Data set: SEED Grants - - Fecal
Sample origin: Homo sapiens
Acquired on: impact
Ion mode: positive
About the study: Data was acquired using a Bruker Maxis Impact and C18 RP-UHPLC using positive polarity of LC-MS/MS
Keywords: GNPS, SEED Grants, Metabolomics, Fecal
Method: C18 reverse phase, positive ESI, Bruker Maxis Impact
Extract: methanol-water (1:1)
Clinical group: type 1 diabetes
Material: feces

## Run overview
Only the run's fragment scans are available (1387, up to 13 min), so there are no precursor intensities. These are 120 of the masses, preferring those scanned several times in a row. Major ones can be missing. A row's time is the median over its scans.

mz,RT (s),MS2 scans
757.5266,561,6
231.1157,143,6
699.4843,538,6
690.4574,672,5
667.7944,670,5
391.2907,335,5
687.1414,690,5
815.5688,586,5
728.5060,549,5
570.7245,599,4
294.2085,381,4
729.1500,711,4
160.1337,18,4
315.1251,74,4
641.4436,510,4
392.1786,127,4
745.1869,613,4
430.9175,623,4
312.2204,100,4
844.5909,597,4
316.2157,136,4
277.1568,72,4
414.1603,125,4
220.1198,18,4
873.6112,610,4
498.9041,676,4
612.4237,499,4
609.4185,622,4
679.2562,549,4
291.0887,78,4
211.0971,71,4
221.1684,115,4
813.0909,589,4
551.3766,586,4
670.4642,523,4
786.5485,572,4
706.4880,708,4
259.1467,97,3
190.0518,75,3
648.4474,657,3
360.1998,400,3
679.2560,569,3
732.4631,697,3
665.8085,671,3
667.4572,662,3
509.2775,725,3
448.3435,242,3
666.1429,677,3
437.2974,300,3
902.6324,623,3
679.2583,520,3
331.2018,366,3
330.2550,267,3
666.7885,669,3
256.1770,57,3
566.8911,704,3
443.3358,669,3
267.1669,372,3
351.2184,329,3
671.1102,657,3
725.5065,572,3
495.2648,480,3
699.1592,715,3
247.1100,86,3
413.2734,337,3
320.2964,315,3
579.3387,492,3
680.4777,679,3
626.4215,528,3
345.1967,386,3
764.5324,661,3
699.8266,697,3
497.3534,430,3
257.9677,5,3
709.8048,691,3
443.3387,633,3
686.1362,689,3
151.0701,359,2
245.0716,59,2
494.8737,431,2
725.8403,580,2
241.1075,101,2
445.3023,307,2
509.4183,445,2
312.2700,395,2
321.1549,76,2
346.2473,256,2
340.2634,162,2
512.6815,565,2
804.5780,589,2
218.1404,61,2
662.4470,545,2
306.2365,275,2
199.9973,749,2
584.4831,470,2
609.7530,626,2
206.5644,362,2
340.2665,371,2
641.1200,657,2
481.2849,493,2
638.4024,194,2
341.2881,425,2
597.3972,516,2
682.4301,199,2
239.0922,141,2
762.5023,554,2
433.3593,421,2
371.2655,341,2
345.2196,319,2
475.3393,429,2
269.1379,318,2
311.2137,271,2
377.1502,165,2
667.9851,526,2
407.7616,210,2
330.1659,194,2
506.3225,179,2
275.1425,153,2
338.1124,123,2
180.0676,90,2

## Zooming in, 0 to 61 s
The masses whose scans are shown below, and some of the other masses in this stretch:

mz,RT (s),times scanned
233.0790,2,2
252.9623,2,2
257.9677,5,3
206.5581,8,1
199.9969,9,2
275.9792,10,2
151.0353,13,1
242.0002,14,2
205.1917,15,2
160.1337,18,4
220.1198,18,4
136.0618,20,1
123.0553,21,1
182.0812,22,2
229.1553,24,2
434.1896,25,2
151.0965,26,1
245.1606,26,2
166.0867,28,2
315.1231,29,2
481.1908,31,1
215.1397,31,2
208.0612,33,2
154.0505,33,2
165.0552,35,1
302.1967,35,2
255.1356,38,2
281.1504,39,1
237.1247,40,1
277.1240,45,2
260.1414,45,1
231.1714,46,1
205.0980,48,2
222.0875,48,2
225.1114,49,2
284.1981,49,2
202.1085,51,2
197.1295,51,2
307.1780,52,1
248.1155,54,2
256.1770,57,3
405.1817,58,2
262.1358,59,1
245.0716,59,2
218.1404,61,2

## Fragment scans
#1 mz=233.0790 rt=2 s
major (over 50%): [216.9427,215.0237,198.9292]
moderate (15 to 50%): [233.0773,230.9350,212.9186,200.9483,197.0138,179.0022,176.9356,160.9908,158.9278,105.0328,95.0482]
Likely inorganic or metal-containing ion. A better scan would help confirm this. Confidence 0.78.

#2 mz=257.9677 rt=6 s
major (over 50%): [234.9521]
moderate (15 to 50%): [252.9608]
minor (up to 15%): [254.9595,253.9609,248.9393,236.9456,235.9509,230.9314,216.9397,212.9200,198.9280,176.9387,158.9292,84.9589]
Likely inorganic or metal-containing ion. Confidence 0.80.

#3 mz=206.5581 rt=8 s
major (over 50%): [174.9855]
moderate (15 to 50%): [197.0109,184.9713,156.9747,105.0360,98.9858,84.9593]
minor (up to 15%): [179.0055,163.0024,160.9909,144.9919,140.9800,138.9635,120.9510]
Likely inorganic or metal-containing ion. Confidence 0.80.

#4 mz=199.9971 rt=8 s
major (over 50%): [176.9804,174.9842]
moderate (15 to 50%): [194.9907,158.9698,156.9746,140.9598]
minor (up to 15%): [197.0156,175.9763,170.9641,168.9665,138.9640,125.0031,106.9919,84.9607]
Likely inorganic or metal-containing ion. Confidence 0.80.

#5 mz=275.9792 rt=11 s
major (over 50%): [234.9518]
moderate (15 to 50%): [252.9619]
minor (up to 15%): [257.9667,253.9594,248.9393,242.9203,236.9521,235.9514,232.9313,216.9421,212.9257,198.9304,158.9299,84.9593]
Likely inorganic or metal-containing ion. Confidence 0.80.

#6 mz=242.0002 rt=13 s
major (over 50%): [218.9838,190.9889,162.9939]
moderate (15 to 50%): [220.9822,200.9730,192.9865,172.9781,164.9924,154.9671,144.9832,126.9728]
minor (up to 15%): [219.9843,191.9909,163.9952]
Likely inorganic or metal-containing ion. Confidence 0.80.

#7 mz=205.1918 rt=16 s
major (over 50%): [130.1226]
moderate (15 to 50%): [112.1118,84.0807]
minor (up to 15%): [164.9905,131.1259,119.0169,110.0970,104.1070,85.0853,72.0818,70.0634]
Tentatively 3-[4-(3-hydroxypropylamino)butylamino]propan-1-ol, OCCCNCCCCNCCCO (C10H24N2O2, [M+H]+). Confidence 0.68.
Candidates for C10H24N2O2 [M+H]+, with the chance of each:
3-[4-(3-hydroxypropylamino)butylamino]propan-1-ol, OCCCNCCCCNCCCO, p=0.68
not listed, p=0.32
Annotated peaks:
84.0807 = C5H10N+
112.1118 = C7H14N+
130.1226 = C7H16NO+

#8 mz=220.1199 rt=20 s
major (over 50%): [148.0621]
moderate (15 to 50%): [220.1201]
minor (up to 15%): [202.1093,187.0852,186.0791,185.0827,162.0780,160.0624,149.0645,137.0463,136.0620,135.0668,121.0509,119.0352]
Tentatively Zeatin, CC(=CCNc1nc[nH]c2ncnc1-2)CO (C10H13N5O, [M+H]+). Confidence 0.58.
Candidates for C10H13N5O [M+H]+, with the chance of each:
Zeatin, CC(=CCNc1nc[nH]c2ncnc1-2)CO, p=0.58
3-ethyl-1-(7H-purin-6-yl)azetidin-3-ol, CCC1(O)CN(c2ncnc3nc[nH]c23)C1, p=0.09
not listed, p=0.33
Annotated peaks:
119.0352 = C5H3N4+
136.0620 = C5H6N5+
148.0621 = C6H6N5+
160.0624 = C7H6N5+
202.1093 = C10H12N5+
220.1201 = C10H14N5O+ precursor

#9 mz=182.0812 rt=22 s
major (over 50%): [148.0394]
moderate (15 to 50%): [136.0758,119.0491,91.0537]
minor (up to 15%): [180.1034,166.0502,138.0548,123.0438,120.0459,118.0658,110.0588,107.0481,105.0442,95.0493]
Likely Tyrosine, NC(Cc1ccc(O)cc1)C(=O)O (C9H11NO3, [M+H]+). Confidence 0.71. Likely class: Carboxylic acids and derivatives.
Candidates for C9H11NO3 [M+H]+, with the chance of each:
Tyrosine, NC(Cc1ccc(O)cc1)C(=O)O, p=0.71
not listed, p=0.29
Annotated peaks:
91.0537 = C7H7+ benzyl/tropylium
95.0493 = C6H7O+ (piece *c1ccc(O)cc1)
119.0491 = C8H7O+
120.0459 = C7H6NO+
123.0438 = C7H7O2+
136.0758 = C8H10NO+ tyrosine immonium
138.0548 = C7H8NO2+
148.0394 = C8H6NO2+
166.0502 = C8H8NO3+

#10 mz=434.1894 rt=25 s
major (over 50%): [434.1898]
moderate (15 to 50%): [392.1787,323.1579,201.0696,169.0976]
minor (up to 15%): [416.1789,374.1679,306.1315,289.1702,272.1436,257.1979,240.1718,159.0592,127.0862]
Ion C17H32N5O4S2+, likely [M+H]+ of C17H31N5O4S2; structure open. Confidence 0.84.
Annotated peaks:
159.0592 = C6H11N2OS+
169.0976 = C8H13N2O2+
240.1718 = C12H22N3O2+
374.1679 = C15H28N5O2S2+
392.1787 = C15H30N5O3S2+
416.1789 = C17H30N5O3S2+
434.1898 = C17H32N5O4S2+ precursor

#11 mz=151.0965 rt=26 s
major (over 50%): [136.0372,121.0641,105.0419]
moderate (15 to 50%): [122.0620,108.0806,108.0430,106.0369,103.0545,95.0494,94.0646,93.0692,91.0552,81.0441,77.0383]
Ion formula probably C6H15O4+. A better scan would help confirm this. Some main peaks are unassigned, so the spectrum may be mixed.

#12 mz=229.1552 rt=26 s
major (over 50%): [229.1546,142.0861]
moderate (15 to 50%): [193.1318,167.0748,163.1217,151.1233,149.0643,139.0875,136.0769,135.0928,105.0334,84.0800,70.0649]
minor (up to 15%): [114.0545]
Ion C11H21N2O3+, likely [M+H]+ of C11H20N2O3; structure open. A better scan would help confirm this. Confidence 0.75.
Annotated peaks:
70.0649 = C4H8N+
84.0800 = C5H10N+
105.0334 = C7H5O+
114.0545 = C5H8NO2+
135.0928 = C8H11N2+
136.0769 = C8H10NO+
139.0875 = C7H11N2O+
142.0861 = C7H12NO2+
151.1233 = C9H15N2+
229.1546 = C11H21N2O3+ precursor

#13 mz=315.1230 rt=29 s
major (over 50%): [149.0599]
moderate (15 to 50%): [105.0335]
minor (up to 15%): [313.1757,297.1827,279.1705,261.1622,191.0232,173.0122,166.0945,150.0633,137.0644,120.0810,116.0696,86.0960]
Likely Diethylene glycol dibenzoate, O=C(OCCOCCOC(=O)c1ccccc1)c1ccccc1 (C18H18O5, [M+H]+). A better scan would help confirm this. Confidence 0.73.
Candidates for C18H18O5 [M+H]+, with the chance of each:
Diethylene glycol dibenzoate, O=C(OCCOCCOC(=O)c1ccccc1)c1ccccc1, p=0.73
not listed, p=0.27
Annotated peaks:
105.0335 = C7H5O+ benzoyl
149.0599 = C9H9O2+ (piece *CCOC(=O)c1ccccc1)

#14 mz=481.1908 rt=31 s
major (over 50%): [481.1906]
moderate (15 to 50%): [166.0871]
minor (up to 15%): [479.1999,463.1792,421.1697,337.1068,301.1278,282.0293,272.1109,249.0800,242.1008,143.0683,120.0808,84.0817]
Precursor loses H2O to 463.1792, C2H4O2 to 421.1697, C6H12O6 to 301.1278. Small ions: 84.0817 C5H10N+. No confident formula. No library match.

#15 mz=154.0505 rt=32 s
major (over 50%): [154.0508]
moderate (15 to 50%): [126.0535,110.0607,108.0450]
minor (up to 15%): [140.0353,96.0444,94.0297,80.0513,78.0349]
The ion is C7H8NO3+. Confidence 1.00.
Annotated peaks:
78.0349 = C5H4N+
80.0513 = C5H6N+
94.0297 = C5H4NO+
96.0444 = C5H6NO+
108.0450 = C6H6NO+
110.0607 = C6H8NO+
140.0353 = C6H6NO3+
154.0508 = C7H8NO3+ precursor

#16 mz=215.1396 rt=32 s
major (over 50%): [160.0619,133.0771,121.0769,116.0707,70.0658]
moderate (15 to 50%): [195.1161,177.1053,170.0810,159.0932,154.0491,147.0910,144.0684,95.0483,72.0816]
Ion C10H19N2O3+, likely [M+H]+ of C10H18N2O3; structure open. Confidence 0.90. Likely class: Carboxylic acids and derivatives. A better scan would help confirm this.
Annotated peaks:
70.0658 = C4H8N+
72.0816 = C4H10N+
95.0483 = C6H7O+
116.0707 = C5H10NO2+
121.0769 = C7H9N2+
133.0771 = C8H9N2+
144.0684 = C6H10NO3+
147.0910 = C9H11N2+
170.0810 = C8H12NO3+

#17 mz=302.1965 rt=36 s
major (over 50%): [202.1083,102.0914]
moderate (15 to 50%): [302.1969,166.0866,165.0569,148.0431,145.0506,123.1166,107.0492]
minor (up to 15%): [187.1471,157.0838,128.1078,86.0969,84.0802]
Ion formula probably C15H28NO5+. Confidence 0.52.
Candidates for C15H27NO5 [M+H]+, with the chance of each:
CCON1C(C)(C)CC(OC(=O)CCC(=O)O)CC1(C)C, p=0.14
CC1(C)CC(OC(=O)CCC(=O)O)CC(C)(C)N1CCO, p=0.04
not listed, p=0.82
Annotated peaks:
84.0802 = C5H10N+
86.0969 = C5H12N+
102.0914 = C5H12NO+
107.0492 = C7H7O+
123.1166 = C9H15+
128.1078 = C7H14NO+
145.0506 = C6H9O4+
165.0569 = C9H9O3+
166.0866 = C9H12NO2+
202.1083 = C9H16NO4+
302.1969 = C15H28NO5+ precursor

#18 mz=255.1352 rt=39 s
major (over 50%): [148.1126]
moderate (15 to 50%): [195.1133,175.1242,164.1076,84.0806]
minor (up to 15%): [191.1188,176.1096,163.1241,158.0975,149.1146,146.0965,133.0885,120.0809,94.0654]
Ion C12H19N2O4+, likely [M+H]+ of C12H18N2O4; structure open. Confidence 0.87.
Annotated peaks:
84.0806 = C5H10N+
94.0654 = C6H8N+
120.0809 = C8H10N+
133.0885 = C6H13O3+
146.0965 = C10H12N+
148.1126 = C10H14N+
158.0975 = C11H12N+
163.1241 = C10H15N2+
164.1076 = C10H14NO+
175.1242 = C11H15N2+
176.1096 = C11H14NO+
191.1188 = C11H15N2O+
195.1133 = C10H15N2O2+

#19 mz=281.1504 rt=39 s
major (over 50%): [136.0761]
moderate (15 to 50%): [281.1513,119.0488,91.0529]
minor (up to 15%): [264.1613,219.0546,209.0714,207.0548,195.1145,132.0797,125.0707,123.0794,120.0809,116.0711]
Ion C14H21N2O4+, likely [M+H]+ of C14H20N2O4; structure open. Confidence 0.87. Likely class: Carboxylic acids and derivatives.
Candidates for C14H20N2O4 [M+H]+, with the chance of each:
Tyrosyl-Valine, CC(C)C(NC(=O)C(N)Cc1ccc(O)cc1)C(=O)O, p=0.07
CCCC(NC(=O)C(N)Cc1ccc(O)cc1)C(=O)O (in silico), p=0.05
CCCC(N)C(=O)NC(Cc1ccc(O)cc1)C(=O)O, p=0.03
not listed, p=0.85
Annotated peaks:
116.0711 = C5H10NO2+
119.0488 = C8H7O+
120.0809 = C8H10N+
125.0707 = C6H9N2O+
136.0761 = C8H10NO+
195.1145 = C10H15N2O2+
281.1513 = C14H21N2O4+ precursor

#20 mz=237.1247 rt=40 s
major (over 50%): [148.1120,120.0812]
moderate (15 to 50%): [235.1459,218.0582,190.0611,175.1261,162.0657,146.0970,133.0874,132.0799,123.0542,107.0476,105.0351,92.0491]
Ion formula probably C12H17N2O3+. Confidence 0.53.
Annotated peaks:
92.0491 = C6H6N+
105.0351 = C7H5O+
107.0476 = C2H7N2O3+
120.0812 = C8H10N+
146.0970 = C10H12N+
148.1120 = C10H14N+
175.1261 = C11H15N2+

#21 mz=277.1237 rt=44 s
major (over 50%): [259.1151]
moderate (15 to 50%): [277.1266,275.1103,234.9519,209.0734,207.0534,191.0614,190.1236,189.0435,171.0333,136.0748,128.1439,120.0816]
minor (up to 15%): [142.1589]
Precursor loses H2O to 259.1151. Small ions: 142.1589 C9H20N+, 128.1439 C8H18N+. No confident formula. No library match.

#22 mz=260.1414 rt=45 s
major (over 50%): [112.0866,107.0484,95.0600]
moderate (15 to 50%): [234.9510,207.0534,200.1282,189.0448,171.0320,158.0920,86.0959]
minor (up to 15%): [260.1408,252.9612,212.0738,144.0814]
Small ions: 86.0959 C5H12N+. Ranked ion formulas (unconfirmed): C14H18N3O2+ 0.12. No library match.

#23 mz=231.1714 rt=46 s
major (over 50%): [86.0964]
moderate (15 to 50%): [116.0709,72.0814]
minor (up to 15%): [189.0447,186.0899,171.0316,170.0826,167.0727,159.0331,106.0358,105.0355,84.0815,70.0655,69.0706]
Ion C11H23N2O3+, likely [M+H]+ of C11H22N2O3; structure open. Confidence 0.80. Likely class: Carboxylic acids and derivatives.
Candidates for C11H22N2O3 [M+H]+, with the chance of each:
Leucylvaline, CC(C)CC(N)C(=O)NC(C(=O)O)C(C)C, p=0.08
Valylleucine, CC(C)CC(NC(=O)C(N)C(C)C)C(=O)O, p=0.03
not listed, p=0.89
Annotated peaks:
69.0706 = C5H9+
70.0655 = C4H8N+
72.0814 = C4H10N+
84.0815 = C5H10N+
86.0964 = C5H12N+
105.0355 = C7H5O+
116.0709 = C5H10NO2+

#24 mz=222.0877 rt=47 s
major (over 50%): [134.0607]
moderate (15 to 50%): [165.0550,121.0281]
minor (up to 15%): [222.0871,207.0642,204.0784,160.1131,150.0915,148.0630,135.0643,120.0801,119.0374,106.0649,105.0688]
Level 4: C10H11N3O3 | [M+H]+.
Annotated peaks:
105.0688 = C8H9+
106.0649 = C7H8N+
120.0801 = C8H10N+
134.0607 = C8H8NO+
150.0915 = C9H12NO+
165.0550 = C9H9O3+
204.0784 = C10H10N3O2+
222.0871 = C10H12N3O3+ precursor

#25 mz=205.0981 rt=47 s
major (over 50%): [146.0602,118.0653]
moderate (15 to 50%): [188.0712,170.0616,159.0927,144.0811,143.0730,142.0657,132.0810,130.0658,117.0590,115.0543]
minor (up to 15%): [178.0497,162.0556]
[M+H]+ of Tryptophan (C11H12N2O2); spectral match. NC(Cc1c[nH]c2ccccc12)C(=O)O.
Annotated peaks:
115.0543 = C9H7+
118.0653 = C8H8N+ (piece *c1c[nH]c2ccccc12)
130.0658 = C9H8N+ indolylmethyl (quinolinium)
132.0810 = C9H10N+ (piece *Cc1c[nH]c2ccccc12)
142.0657 = C10H8N+
144.0811 = C10H10N+
146.0602 = C9H8NO+
159.0927 = C10H11N2+ tryptophan immonium
170.0616 = C11H8NO+
188.0712 = C11H10NO2+

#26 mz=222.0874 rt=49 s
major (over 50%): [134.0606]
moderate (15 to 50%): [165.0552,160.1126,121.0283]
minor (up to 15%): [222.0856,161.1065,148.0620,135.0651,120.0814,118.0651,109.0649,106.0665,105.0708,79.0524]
Ranked ion formulas (unconfirmed): C10H12N3O3+ 0.90. The first would be C10H11N3O3 as [M+H]+. If C10H12N3O3+: assigned ions: 165.0552 C9H9O3+, 134.0606 C8H8NO+, 121.0283 C7H5O2+, 120.0814 C8H10N+, 118.0651 C8H8N+, 109.0649 C7H9O+, 106.0665 C7H8N+, 105.0708 C8H9+. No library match.

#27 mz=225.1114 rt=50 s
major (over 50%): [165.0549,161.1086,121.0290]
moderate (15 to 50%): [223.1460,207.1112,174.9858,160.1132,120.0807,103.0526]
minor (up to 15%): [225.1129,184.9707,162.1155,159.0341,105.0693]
No confident formula. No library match.

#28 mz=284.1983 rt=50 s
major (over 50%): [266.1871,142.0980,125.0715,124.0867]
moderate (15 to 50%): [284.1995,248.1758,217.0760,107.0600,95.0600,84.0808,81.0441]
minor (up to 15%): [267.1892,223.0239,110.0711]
Ion C14H26N3O3+, likely [M+H]+ of C14H25N3O3; structure open. Confidence 0.94.
Candidates for C14H25N3O3 [M+H]+, with the chance of each:
CCCCCC(O)CC(=O)NC(CO)Cc1cnc[nH]1 (in silico), p=0.07
CCC(O)CCCCC(=O)NC(CO)Cc1cnc[nH]1 (in silico), p=0.03
O=C(CCCCCCCO)NC(CO)Cc1cnc[nH]1 (in silico), p=0.03
not listed, p=0.87
Annotated peaks:
81.0441 = C4H5N2+
84.0808 = C5H10N+
95.0600 = C5H7N2+
107.0600 = C6H7N2+
110.0711 = C5H8N3+
124.0867 = C6H10N3+
125.0715 = C6H9N2O+
142.0980 = C6H12N3O+
248.1758 = C14H22N3O+
266.1871 = C14H24N3O2+
284.1995 = C14H26N3O3+ precursor

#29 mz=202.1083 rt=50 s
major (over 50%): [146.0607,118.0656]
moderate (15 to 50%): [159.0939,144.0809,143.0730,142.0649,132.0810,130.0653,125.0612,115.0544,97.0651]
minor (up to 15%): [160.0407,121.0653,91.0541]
Ranked ion formulas (unconfirmed): C9H16NO4+ 0.63. If C9H16NO4+: assigned ions: 143.0730 C7H11O3+, 130.0653 C9H8N+, 125.0612 C7H9O2+, 121.0653 C8H9O+, 118.0656 C8H8N+, 97.0651 C6H9O+, 91.0541 C7H7+. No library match.

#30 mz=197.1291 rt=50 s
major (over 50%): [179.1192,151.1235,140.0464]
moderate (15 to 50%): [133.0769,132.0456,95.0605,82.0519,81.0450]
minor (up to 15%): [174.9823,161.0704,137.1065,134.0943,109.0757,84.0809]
Ion C10H17N2O2+, likely [M+H]+ of C10H16N2O2; structure open. Confidence 0.90.
Annotated peaks:
81.0450 = C4H5N2+
84.0809 = C5H10N+
95.0605 = C5H7N2+
109.0757 = C6H9N2+
133.0769 = C8H9N2+
137.1065 = C8H13N2+
151.1235 = C9H15N2+
179.1192 = C10H15N2O+

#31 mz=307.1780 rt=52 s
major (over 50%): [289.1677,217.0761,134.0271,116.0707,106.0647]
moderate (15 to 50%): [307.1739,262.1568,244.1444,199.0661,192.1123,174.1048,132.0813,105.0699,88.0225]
Precursor loses H2O to 289.1677, CH3NO to 262.1568. Small ions: 116.0707 C5H10NO2+. No confident formula. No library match.

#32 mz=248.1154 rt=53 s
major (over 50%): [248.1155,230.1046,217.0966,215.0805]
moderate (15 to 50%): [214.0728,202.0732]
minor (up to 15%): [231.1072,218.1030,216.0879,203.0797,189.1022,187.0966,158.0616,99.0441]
Ion C11H14N5O2+, likely [M+H]+ of C11H13N5O2; structure open. A better scan would help confirm this. Confidence 0.72.
Candidates for C11H13N5O2 [M+H]+, with the chance of each:
CC(CO)c1cn2c3nc[nH]c3c(=O)n(C)c2n1 (in silico), p=0.12
not listed, p=0.88
Annotated peaks:
99.0441 = C5H7O2+
202.0732 = C9H8N5O+
214.0728 = C10H8N5O+
216.0879 = C10H10N5O+
218.1030 = C10H12N5O+
230.1046 = C11H12N5O+
248.1155 = C11H14N5O2+ precursor

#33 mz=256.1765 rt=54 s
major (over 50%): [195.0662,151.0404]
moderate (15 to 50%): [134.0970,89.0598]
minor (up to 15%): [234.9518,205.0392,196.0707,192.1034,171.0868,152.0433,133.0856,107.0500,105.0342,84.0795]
Ion formula probably C10H26NO6+. A better scan would help confirm this. Some main peaks are unassigned, so the spectrum may be mixed.

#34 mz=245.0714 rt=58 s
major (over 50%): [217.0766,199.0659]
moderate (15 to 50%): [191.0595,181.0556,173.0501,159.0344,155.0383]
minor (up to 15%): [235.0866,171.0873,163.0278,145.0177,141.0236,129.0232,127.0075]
Likely metal adduct ion. A better scan would help confirm this. Confidence 0.80.

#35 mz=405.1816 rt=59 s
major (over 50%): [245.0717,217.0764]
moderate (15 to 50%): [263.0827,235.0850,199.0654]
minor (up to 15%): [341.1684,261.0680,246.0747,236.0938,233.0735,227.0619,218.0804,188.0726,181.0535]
Ranked ion formulas (unconfirmed): C24H25N2O4+ 0.80; C16H29N4O6S+ 0.12. The first would be C24H24N2O4 as [M+H]+. If C24H25N2O4+: assigned ions: 341.1684 C23H21N2O+, 263.0827 C16H11N2O2+, 261.0680 C16H9N2O2+, 245.0717 C16H9N2O+, 217.0764 C15H9N2+, 188.0726 C11H10NO2+. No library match.

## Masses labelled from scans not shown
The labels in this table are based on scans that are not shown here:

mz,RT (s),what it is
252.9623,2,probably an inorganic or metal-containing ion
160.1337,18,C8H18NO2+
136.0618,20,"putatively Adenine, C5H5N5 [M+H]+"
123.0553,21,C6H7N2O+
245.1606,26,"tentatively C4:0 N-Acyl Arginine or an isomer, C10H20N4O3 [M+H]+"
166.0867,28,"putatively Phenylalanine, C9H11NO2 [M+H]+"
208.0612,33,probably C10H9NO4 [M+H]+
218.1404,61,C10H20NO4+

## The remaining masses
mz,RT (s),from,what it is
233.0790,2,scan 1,probably an inorganic or metal-containing ion
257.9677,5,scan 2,probably an inorganic or metal-containing ion
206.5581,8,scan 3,probably an inorganic or metal-containing ion
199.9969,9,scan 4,probably an inorganic or metal-containing ion
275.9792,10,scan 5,probably an inorganic or metal-containing ion
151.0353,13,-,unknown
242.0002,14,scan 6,probably an inorganic or metal-containing ion
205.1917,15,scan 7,"tentatively 3-[4-(3-hydroxypropylamino)butylamino]propan-1-ol, C10H24N2O2 [M+H]+"
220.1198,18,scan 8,"tentatively Zeatin, C10H13N5O [M+H]+"
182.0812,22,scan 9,"likely Tyrosine, C9H11NO3 [M+H]+"
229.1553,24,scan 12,probably C11H20N2O3 [M+H]+
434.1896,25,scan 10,probably C17H31N5O4S2 [M+H]+
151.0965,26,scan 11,tentatively C6H15O4+ (the spectrum may be mixed)
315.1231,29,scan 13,"likely Diethylene glycol dibenzoate, C18H18O5 [M+H]+, usually a lab contaminant"
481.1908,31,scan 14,unknown
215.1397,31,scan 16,probably C10H18N2O3 [M+H]+
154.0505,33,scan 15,C7H8NO3+
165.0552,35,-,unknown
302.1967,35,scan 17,tentatively C15H28NO5+
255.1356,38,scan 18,probably C12H18N2O4 [M+H]+
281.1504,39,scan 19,probably C14H20N2O4 [M+H]+
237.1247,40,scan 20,tentatively C12H17N2O3+
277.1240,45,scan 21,unknown
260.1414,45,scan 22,unknown
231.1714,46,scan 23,probably C11H22N2O3 [M+H]+
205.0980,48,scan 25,"putatively Tryptophan, C11H12N2O2 [M+H]+"
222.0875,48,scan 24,probably C10H11N3O3 [M+H]+
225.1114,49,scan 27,unknown
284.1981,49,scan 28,probably C14H25N3O3 [M+H]+
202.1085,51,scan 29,unknown
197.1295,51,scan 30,probably C10H16N2O2 [M+H]+
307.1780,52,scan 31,unknown
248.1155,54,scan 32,probably C11H13N5O2 [M+H]+
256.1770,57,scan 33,tentatively C10H26NO6+ (the spectrum may be mixed)
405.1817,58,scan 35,unknown
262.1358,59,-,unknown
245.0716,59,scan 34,probably a metal adduct ion